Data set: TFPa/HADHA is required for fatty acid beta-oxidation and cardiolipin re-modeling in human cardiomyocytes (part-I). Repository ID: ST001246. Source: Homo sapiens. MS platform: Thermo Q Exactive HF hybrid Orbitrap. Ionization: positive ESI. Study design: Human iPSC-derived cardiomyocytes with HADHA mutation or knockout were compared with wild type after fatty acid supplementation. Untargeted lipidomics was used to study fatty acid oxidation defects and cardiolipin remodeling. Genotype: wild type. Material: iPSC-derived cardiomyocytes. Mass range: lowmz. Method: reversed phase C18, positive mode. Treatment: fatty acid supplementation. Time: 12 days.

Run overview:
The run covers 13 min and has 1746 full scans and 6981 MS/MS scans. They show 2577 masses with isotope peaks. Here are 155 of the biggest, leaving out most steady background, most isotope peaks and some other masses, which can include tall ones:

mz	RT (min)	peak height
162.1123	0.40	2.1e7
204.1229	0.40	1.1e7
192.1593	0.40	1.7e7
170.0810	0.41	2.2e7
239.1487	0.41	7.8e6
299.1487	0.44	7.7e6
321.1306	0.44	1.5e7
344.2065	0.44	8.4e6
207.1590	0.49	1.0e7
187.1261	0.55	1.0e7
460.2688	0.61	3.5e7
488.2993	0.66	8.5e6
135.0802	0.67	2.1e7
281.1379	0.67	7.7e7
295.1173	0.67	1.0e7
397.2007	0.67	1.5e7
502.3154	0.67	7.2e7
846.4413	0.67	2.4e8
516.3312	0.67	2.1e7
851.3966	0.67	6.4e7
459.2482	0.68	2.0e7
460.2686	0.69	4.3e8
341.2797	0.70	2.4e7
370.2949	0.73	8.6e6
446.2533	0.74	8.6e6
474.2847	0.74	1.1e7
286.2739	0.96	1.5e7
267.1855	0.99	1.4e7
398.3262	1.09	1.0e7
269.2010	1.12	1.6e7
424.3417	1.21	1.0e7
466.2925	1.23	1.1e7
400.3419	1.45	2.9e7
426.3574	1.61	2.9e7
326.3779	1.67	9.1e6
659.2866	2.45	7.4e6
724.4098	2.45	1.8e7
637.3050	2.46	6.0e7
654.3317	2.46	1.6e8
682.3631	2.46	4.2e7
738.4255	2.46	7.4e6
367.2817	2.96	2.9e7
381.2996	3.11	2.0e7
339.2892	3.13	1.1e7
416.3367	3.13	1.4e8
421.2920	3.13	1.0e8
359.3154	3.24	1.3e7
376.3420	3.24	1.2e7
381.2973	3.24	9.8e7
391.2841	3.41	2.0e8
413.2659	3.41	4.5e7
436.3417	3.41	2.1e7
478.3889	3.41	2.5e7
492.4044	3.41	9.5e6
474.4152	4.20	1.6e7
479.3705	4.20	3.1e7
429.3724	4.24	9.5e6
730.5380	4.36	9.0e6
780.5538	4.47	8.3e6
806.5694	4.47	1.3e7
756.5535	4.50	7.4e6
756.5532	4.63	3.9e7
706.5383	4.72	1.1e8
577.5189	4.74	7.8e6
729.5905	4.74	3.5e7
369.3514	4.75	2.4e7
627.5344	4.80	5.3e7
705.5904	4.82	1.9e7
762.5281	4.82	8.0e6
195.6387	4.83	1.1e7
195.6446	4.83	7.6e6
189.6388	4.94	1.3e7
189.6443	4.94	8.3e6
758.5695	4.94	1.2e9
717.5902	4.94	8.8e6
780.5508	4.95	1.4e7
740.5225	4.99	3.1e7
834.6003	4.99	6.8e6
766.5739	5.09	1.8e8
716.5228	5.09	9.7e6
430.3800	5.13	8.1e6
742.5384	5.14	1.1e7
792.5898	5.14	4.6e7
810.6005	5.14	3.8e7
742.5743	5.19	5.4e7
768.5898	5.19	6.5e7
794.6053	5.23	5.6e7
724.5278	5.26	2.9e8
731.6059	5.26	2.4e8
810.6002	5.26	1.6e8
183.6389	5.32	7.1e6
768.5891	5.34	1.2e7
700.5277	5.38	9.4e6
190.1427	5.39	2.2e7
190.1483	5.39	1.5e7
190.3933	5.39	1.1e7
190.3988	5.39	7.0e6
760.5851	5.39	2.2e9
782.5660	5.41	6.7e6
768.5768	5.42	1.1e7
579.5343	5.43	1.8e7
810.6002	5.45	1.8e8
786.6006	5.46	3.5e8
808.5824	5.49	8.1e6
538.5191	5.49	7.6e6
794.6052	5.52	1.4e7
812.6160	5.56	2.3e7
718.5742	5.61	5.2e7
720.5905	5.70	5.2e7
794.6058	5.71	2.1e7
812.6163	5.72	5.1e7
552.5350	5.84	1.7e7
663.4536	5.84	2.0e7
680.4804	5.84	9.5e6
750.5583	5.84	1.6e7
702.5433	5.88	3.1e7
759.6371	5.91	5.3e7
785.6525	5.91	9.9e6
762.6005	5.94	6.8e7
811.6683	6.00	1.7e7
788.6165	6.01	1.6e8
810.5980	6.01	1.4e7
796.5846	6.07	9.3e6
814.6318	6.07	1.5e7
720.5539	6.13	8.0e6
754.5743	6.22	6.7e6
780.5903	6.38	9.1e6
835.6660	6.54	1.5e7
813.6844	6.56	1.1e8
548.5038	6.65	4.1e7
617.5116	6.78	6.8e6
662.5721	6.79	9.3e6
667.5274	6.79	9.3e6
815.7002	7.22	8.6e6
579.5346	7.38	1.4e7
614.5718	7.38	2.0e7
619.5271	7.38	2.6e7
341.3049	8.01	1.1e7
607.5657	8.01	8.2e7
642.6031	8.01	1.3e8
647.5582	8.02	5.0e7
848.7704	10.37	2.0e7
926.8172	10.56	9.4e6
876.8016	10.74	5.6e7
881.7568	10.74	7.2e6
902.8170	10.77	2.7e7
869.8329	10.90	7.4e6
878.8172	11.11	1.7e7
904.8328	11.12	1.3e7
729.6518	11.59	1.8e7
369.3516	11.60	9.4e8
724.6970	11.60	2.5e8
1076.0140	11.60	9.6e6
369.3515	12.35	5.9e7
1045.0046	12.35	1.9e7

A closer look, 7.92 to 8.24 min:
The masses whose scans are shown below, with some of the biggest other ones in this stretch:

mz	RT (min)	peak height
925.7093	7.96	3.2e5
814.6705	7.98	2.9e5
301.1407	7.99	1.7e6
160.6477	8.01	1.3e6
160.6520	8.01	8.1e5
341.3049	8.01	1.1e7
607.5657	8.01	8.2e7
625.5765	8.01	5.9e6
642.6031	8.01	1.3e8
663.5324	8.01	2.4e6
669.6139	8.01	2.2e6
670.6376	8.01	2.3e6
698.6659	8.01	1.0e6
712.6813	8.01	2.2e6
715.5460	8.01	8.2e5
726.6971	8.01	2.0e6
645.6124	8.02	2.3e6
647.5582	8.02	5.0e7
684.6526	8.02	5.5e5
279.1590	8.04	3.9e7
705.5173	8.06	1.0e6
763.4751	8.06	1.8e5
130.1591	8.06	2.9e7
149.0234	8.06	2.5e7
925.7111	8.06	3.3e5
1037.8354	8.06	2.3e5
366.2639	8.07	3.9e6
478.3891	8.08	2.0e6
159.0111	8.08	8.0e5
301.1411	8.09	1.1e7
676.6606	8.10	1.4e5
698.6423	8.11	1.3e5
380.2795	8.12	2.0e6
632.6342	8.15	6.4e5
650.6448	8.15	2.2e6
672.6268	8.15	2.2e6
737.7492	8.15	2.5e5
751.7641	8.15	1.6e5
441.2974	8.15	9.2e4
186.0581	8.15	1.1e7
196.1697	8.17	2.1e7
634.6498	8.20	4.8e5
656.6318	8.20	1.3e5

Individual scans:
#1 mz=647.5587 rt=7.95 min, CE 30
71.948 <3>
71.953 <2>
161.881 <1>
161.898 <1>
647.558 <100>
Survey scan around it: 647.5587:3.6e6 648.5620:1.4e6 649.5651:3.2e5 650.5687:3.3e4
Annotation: The ion is C39H76NaO5+. This ion alone may not settle the call.

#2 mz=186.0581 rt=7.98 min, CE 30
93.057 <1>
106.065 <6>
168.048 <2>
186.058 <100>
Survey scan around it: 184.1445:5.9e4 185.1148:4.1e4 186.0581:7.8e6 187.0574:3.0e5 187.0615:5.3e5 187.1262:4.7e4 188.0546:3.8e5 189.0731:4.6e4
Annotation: Ion formula probably C8H12NO2S+. This spectrum alone may not be enough to confirm it.
Annotated peaks:
- 93.057 C6H7N+•
- 106.065 C7H8N+ loss of CH4O2S
- 168.048 C8H10NOS+ loss of H2O
- 186.058 C8H12NO2S+ (precursor)

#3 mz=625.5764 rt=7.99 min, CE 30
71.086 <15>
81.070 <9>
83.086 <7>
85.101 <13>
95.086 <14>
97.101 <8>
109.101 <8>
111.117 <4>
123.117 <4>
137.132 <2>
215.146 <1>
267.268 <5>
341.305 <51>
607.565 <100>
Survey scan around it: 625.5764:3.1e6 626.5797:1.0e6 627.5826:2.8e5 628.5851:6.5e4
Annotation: Elutes with scan 1, and the two masses fit one molecule, C39H76O5, as [M+Na]+ there and [M+H]+ here. [M+H]+ of C39H76O5. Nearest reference: DG 18:0_18:0; the fit is partial.
Annotated peaks:
- 71.086 C5H11+
- 81.070 C6H9+
- 83.086 C6H11+
- 85.101 C6H13+
- 95.086 C7H11+
- 97.101 C7H13+
- 109.101 C8H13+
- 111.117 C8H15+
- 123.117 C9H15+
- 137.132 C10H17+
- 267.268 C18H35O+
- 607.565 C39H75O4+ loss of H2O

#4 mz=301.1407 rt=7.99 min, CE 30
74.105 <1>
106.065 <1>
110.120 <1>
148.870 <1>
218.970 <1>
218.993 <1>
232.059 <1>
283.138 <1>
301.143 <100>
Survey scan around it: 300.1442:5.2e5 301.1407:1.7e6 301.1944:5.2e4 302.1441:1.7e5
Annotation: Ion formula probably C16H22NaO4+. This scan alone may not settle the call.

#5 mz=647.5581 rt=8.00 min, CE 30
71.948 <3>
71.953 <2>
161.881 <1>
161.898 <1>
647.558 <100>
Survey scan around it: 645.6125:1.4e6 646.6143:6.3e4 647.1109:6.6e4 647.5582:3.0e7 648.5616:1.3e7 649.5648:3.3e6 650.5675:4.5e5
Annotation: Elutes with scan 3, and the two masses fit one molecule, C39H76O5, as [M+H]+ there and [M+Na]+ here. So this ion is probably C39H76NaO5+.

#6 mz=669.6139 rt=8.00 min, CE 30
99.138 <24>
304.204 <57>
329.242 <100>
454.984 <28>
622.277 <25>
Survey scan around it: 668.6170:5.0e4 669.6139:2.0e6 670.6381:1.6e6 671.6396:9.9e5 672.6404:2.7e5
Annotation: Ion formula probably C40H81N2O5+. This scan alone may not settle the call.

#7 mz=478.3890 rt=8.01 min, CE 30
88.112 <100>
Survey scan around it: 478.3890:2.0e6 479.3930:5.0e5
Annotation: The ion is C29H52NO4+. Class: Steroids and steroid derivatives. This scan alone may not settle the call.
Annotated peaks:
- 88.112 C5H14N+

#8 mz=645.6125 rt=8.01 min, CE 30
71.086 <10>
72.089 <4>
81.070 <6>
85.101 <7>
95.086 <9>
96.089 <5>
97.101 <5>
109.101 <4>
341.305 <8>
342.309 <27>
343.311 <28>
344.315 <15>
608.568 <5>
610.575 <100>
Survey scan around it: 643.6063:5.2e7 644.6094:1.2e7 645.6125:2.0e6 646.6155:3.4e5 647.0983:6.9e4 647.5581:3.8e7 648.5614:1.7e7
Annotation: Neutral losses: H2O + NH3 to 610.575. Low-mass fragments fit 95.086 C7H11+, 85.101 C6H13+, 81.070 C6H9+, 71.086 C5H11+. Candidate ion formulas, none certain: C38H81N2O5+, score 0.20.

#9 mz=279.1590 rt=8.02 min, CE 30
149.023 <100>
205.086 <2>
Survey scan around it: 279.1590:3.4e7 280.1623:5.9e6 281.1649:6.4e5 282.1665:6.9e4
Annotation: [M+H]+ of C16H22O4; a weak lead is Dibutyl phthalate, CCCCOC(=O)c1ccccc1C(=O)OCCCC or something close to it.
Annotated peaks:
- 149.023 C8H5O3+
Ranked candidates for C16H22O4 [M+H]+:
- Dibutyl phthalate, CCCCOC(=O)c1ccccc1C(=O)OCCCC, p=0.44
- Octyl hydrogen phthalate, CCCCCCCCOC(=O)c1ccccc1C(=O)O, p=0.06
- Diisobutyl phthalate, CC(C)COC(=O)c1ccccc1C(=O)OCC(C)C, p=0.05
- something else, p=0.45

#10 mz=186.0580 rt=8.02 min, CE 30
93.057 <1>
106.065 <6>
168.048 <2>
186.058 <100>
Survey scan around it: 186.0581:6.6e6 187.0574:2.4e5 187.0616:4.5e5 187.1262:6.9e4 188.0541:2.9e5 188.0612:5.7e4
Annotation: Ion formula probably C8H12NO2S+. This spectrum alone may not be enough to confirm it.
Annotated peaks:
- 93.057 C6H7N+•
- 106.065 C7H8N+ loss of CH4O2S
- 168.048 C8H10NOS+ loss of H2O
- 186.058 C8H12NO2S+ (precursor)

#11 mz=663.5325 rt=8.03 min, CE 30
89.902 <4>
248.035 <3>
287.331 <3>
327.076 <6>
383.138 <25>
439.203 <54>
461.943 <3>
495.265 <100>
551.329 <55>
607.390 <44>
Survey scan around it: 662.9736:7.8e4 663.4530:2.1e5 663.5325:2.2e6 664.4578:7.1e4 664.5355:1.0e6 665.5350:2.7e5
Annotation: Comes out with scan 3, and the two masses fit one molecule, C39H76O5, as [M+H]+ there and [M+K]+ here. The ion is then C39H76KO5+.

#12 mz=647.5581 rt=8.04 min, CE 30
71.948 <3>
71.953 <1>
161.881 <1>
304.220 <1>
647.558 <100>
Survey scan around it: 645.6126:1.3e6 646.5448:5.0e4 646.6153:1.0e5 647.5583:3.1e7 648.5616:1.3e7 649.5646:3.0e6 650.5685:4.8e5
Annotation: Appears at about the same time as scan 3, and the two masses fit one molecule, C39H76O5, as [M+H]+ there and [M+Na]+ here. So this ion is probably C39H76NaO5+.

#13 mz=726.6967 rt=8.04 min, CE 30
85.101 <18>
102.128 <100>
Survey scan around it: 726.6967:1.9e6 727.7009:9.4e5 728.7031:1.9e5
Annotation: Ion formula probably C45H92NO5+.
Annotated peaks:
- 85.101 C6H13+

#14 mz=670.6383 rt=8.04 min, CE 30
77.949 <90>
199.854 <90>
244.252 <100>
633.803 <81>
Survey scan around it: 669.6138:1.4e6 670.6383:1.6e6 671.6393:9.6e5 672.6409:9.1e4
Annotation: Likely inorganic or metal-containing ion.

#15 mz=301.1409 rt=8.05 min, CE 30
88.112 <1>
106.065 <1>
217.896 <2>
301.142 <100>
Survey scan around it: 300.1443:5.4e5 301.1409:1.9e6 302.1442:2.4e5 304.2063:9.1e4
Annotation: The ion is C16H22NaO4+. This ion alone may not settle the call.

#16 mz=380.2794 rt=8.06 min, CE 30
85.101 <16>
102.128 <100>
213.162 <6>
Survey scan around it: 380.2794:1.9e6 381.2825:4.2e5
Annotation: Ion formula probably C22H38NO4+.
Annotated peaks:
- 85.101 C6H13+
- 102.128 C6H16N+

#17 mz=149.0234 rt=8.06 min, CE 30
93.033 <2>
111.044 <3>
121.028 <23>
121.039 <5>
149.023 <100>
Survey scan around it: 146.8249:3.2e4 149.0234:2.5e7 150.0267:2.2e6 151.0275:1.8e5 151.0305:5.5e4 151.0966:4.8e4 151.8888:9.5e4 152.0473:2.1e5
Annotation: The ion is C8H5O3+.
Annotated peaks:
- 93.033 C6H5O+ loss of C2O2
- 121.028 C7H5O2+ loss of CO
- 149.023 C8H5O3+ (precursor)

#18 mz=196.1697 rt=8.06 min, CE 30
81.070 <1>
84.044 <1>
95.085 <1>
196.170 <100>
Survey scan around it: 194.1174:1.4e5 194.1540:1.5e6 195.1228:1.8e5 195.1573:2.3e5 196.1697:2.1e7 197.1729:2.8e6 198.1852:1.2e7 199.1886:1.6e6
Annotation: The ion is C12H22NO+.
Annotated peaks:
- 81.070 C6H9+
- 84.044 C4H6NO+
- 95.085 C7H11+
- 196.170 C12H22NO+ (precursor)

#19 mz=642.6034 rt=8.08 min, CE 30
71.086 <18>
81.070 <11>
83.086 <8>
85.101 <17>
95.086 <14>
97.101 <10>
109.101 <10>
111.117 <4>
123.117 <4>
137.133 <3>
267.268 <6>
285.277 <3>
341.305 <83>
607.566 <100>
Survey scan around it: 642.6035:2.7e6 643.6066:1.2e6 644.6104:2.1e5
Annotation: Elutes with scan 3, and the two masses fit one molecule, C39H76O5, as [M+H]+ there and [M+NH4]+ here. The fragments point to diacylglycerol: DG 18:0_18:0, C39H76O5, [M+NH4]+.
Annotated peaks:
- 71.086 C5H11+
- 81.070 C6H9+
- 83.086 C6H11+
- 85.101 C6H13+
- 95.086 C7H11+
- 97.101 C7H13+
- 109.101 C8H13+
- 123.117 C9H15+
- 267.268 C18H35O+
- 341.305 C21H41O3+
- 607.566 C39H75O4+ loss of H2O + NH3

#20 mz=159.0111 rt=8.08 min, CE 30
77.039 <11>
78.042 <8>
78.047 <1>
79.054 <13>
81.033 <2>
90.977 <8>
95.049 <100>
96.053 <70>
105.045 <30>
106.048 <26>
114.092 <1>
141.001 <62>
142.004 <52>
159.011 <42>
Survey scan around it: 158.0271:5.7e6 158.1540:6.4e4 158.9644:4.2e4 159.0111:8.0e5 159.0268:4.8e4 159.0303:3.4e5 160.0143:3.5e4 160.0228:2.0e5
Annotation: Best structure, with high confidence: Benzenesulfonic acid, O=S(=O)(O)c1ccccc1 (C6H6O3S, [M+H]+).
Annotated peaks:
- 77.039 C6H5+ phenyl
- 79.054 C6H7+ loss of SO3
- 95.049 C6H7O+ loss of O2S
- 141.001 C6H5O2S+ loss of H2O
- 159.011 C6H7O3S+ (precursor)
Ranked candidates for C6H6O3S [M+H]+:
- Benzenesulfonic acid, O=S(=O)(O)c1ccccc1, p=0.96
- something else, p=0.04

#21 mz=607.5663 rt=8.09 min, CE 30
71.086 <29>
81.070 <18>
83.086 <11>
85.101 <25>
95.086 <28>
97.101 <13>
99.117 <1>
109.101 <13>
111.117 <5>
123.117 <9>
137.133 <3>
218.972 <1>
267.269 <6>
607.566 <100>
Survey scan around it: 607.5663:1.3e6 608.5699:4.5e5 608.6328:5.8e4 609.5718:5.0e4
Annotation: Comes out with scan 19, and the two masses fit one molecule, C39H76O5, as [M+NH4]+ there and [M+H-H2O]+ here. The ion is then C39H75O4+.
Annotated peaks:
- 71.086 C5H11+
- 81.070 C6H9+
- 83.086 C6H11+
- 85.101 C6H13+
- 95.086 C7H11+
- 97.101 C7H13+
- 99.117 C7H15+
- 109.101 C8H13+
- 111.117 C8H15+
- 123.117 C9H15+
- 137.133 C10H17+
- 267.269 C18H35O+
- 607.566 C39H75O4+ (precursor)

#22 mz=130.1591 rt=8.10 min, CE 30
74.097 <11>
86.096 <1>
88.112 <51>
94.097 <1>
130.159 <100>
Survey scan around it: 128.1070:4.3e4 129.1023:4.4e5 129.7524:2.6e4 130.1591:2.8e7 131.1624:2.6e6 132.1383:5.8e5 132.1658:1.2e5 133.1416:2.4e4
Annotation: The ion is C8H20N+.
Annotated peaks:
- 74.097 C4H12N+ loss of C4H8
- 88.112 C5H14N+ loss of C3H6
- 130.159 C8H20N+ (precursor)

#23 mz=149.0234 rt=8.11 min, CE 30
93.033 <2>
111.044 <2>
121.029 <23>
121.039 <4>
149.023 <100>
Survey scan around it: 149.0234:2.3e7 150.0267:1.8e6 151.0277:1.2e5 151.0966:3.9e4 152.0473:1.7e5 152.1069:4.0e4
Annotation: The ion is C8H5O3+.
Annotated peaks:
- 93.033 C6H5O+ loss of C2O2
- 121.029 C7H5O2+ loss of CO
- 149.023 C8H5O3+ (precursor)

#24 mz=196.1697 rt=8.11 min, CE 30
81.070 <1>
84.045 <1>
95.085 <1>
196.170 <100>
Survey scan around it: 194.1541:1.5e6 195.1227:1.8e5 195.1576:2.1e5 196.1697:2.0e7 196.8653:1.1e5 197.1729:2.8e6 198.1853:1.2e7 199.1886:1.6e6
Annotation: The ion is C12H22NO+.
Annotated peaks:
- 81.070 C6H9+
- 84.045 C4H6NO+
- 95.085 C7H11+
- 196.170 C12H22NO+ (precursor)

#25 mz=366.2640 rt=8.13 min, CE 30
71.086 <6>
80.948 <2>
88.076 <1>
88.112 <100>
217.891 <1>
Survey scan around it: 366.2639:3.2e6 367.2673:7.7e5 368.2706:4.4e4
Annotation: Ion formula probably C21H36NO4+.
Annotated peaks:
- 71.086 C5H11+
- 88.112 C5H14N+

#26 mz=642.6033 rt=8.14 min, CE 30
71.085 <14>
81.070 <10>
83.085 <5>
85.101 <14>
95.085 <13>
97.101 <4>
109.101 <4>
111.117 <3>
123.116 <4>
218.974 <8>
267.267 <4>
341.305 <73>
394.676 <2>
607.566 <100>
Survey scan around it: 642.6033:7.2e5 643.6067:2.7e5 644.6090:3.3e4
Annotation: Elutes with scan 3, and the two masses fit one molecule, C39H76O5, as [M+H]+ there and [M+NH4]+ here. Level 3: DG 18:0_18:0 | C39H76O5 | [M+NH4]+.
Annotated peaks:
- 71.085 C5H11+
- 81.070 C6H9+
- 83.085 C6H11+
- 85.101 C6H13+
- 95.085 C7H11+
- 97.101 C7H13+
- 109.101 C8H13+
- 341.305 C21H41O3+
- 607.566 C39H75O4+ loss of H2O + NH3

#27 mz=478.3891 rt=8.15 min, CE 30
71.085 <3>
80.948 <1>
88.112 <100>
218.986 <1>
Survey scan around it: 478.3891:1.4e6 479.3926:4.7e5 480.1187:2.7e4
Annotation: The ion is C29H52NO4+. Class: Steroids and steroid derivatives.
Annotated peaks:
- 88.112 C5H14N+

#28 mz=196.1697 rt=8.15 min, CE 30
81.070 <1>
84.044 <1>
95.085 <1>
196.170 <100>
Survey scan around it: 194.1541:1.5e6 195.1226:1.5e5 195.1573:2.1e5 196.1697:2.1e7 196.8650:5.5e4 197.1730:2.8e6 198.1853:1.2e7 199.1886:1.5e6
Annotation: The ion is C12H22NO+.
Annotated peaks:
- 81.070 C6H9+
- 84.044 C4H6NO+
- 95.085 C7H11+
- 196.170 C12H22NO+ (precursor)

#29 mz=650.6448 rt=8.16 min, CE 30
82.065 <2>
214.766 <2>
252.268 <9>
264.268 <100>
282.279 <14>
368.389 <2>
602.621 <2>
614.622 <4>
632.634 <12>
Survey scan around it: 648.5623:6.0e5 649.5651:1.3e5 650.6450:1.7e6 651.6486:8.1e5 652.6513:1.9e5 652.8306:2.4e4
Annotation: The fragments point to ceramide: Cer 18:1;O2/24:0, C42H83NO3, [M+H]+. Double-bond positions are not determined.
Annotated peaks:
- 252.268 C17H34N+
- 264.268 C18H34N+
- 282.279 C18H36NO+
- 632.634 C42H82NO2+ loss of H2O

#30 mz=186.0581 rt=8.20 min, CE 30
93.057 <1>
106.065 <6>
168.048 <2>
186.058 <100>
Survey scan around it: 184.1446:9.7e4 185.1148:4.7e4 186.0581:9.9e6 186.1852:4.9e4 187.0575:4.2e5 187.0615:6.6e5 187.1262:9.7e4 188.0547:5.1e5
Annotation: Ion formula probably C8H12NO2S+. This spectrum alone may not be enough to confirm it.
Annotated peaks:
- 93.057 C6H7N+•
- 106.065 C7H8N+ loss of CH4O2S
- 168.048 C8H10NOS+ loss of H2O
- 186.058 C8H12NO2S+ (precursor)

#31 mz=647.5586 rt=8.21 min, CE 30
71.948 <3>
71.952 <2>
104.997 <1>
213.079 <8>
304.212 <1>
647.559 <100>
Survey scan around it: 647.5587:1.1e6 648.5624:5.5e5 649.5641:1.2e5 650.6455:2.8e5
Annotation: Comes out with scan 19, and together they fit one molecule, C39H76O5, as [M+NH4]+ there and [M+Na]+ here. That would make the ion C39H76NaO5+.

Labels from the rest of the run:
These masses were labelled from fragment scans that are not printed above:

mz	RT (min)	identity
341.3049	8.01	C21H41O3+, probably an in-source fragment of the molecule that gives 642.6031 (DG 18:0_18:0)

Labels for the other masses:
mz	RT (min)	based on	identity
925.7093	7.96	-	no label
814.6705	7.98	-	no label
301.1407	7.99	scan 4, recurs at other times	tentatively C16H22NaO4+ (perhaps background, or a peak's tail)
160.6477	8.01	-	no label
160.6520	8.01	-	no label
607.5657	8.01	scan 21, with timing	probably [M+H-H2O]+ of the molecule that gives 642.6031 (DG 18:0_18:0)
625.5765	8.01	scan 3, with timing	probably [M+H]+ of the molecule that gives 642.6031 (DG 18:0_18:0)
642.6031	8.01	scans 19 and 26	DG 18:0_18:0, C39H76O5 [M+NH4]+
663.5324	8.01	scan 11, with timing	probably [M+K]+ of the molecule that gives 642.6031 (DG 18:0_18:0)
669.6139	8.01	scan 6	tentatively C40H81N2O5+
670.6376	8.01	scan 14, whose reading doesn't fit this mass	no label
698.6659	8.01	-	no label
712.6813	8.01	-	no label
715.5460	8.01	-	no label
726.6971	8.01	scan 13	tentatively C45H92NO5+
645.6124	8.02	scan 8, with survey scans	probably an isotope peak of 642.6031
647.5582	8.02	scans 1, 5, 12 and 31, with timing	probably [M+Na]+ of the molecule that gives 642.6031 (DG 18:0_18:0)
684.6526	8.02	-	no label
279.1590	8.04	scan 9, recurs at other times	tentatively Dibutyl phthalate or an isomer, C16H22O4 [M+H]+, usually a lab contaminant (perhaps background, or a peak's tail)
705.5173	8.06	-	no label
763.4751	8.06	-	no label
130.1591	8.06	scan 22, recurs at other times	C8H20N+ (perhaps background, or a peak's tail)
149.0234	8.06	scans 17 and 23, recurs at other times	C8H5O3+ (perhaps background, or a peak's tail)
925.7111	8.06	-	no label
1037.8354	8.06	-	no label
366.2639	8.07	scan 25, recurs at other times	tentatively C21H36NO4+ (perhaps background, or a peak's tail)
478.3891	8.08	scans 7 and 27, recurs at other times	probably C29H52NO4+ (perhaps background, or a peak's tail)
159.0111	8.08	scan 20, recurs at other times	Benzenesulfonic acid, C6H6O3S [M+H]+, usually a lab contaminant (perhaps background, or a peak's tail)
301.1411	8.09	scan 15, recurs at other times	probably C16H22NaO4+ (perhaps background, or a peak's tail)
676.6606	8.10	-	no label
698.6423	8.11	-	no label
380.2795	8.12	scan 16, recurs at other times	tentatively C22H38NO4+ (perhaps background, or a peak's tail)
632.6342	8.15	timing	probably [M+H-H2O]+ of the molecule that gives 650.6448 (Cer 18:1;O2/24:0)
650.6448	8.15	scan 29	Cer 18:1;O2/24:0, C42H83NO3 [M+H]+
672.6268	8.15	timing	probably [M+Na]+ of the molecule that gives 650.6448 (Cer 18:1;O2/24:0)
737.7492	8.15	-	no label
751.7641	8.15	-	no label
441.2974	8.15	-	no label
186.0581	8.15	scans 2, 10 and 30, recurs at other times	tentatively C8H12NO2S+ (perhaps background, or a peak's tail)
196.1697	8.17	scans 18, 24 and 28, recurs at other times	C12H22NO+ (perhaps background, or a peak's tail)
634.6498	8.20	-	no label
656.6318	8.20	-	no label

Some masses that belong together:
- At 8.01 min, 6 masses probably come from one molecule, DG 18:0_18:0 (C39H76O5): 642.6031 [M+NH4]+, 625.5765 [M+H]+, 647.5582 [M+Na]+, 663.5324 [M+K]+, 607.5657 [M+H-H2O]+ and 341.3049 fragment.
- At 8.15 min, 3 masses probably come from one molecule, Cer 18:1;O2/24:0 (C42H83NO3): 650.6448 [M+H]+, 672.6268 [M+Na]+ and 632.6342 [M+H-H2O]+.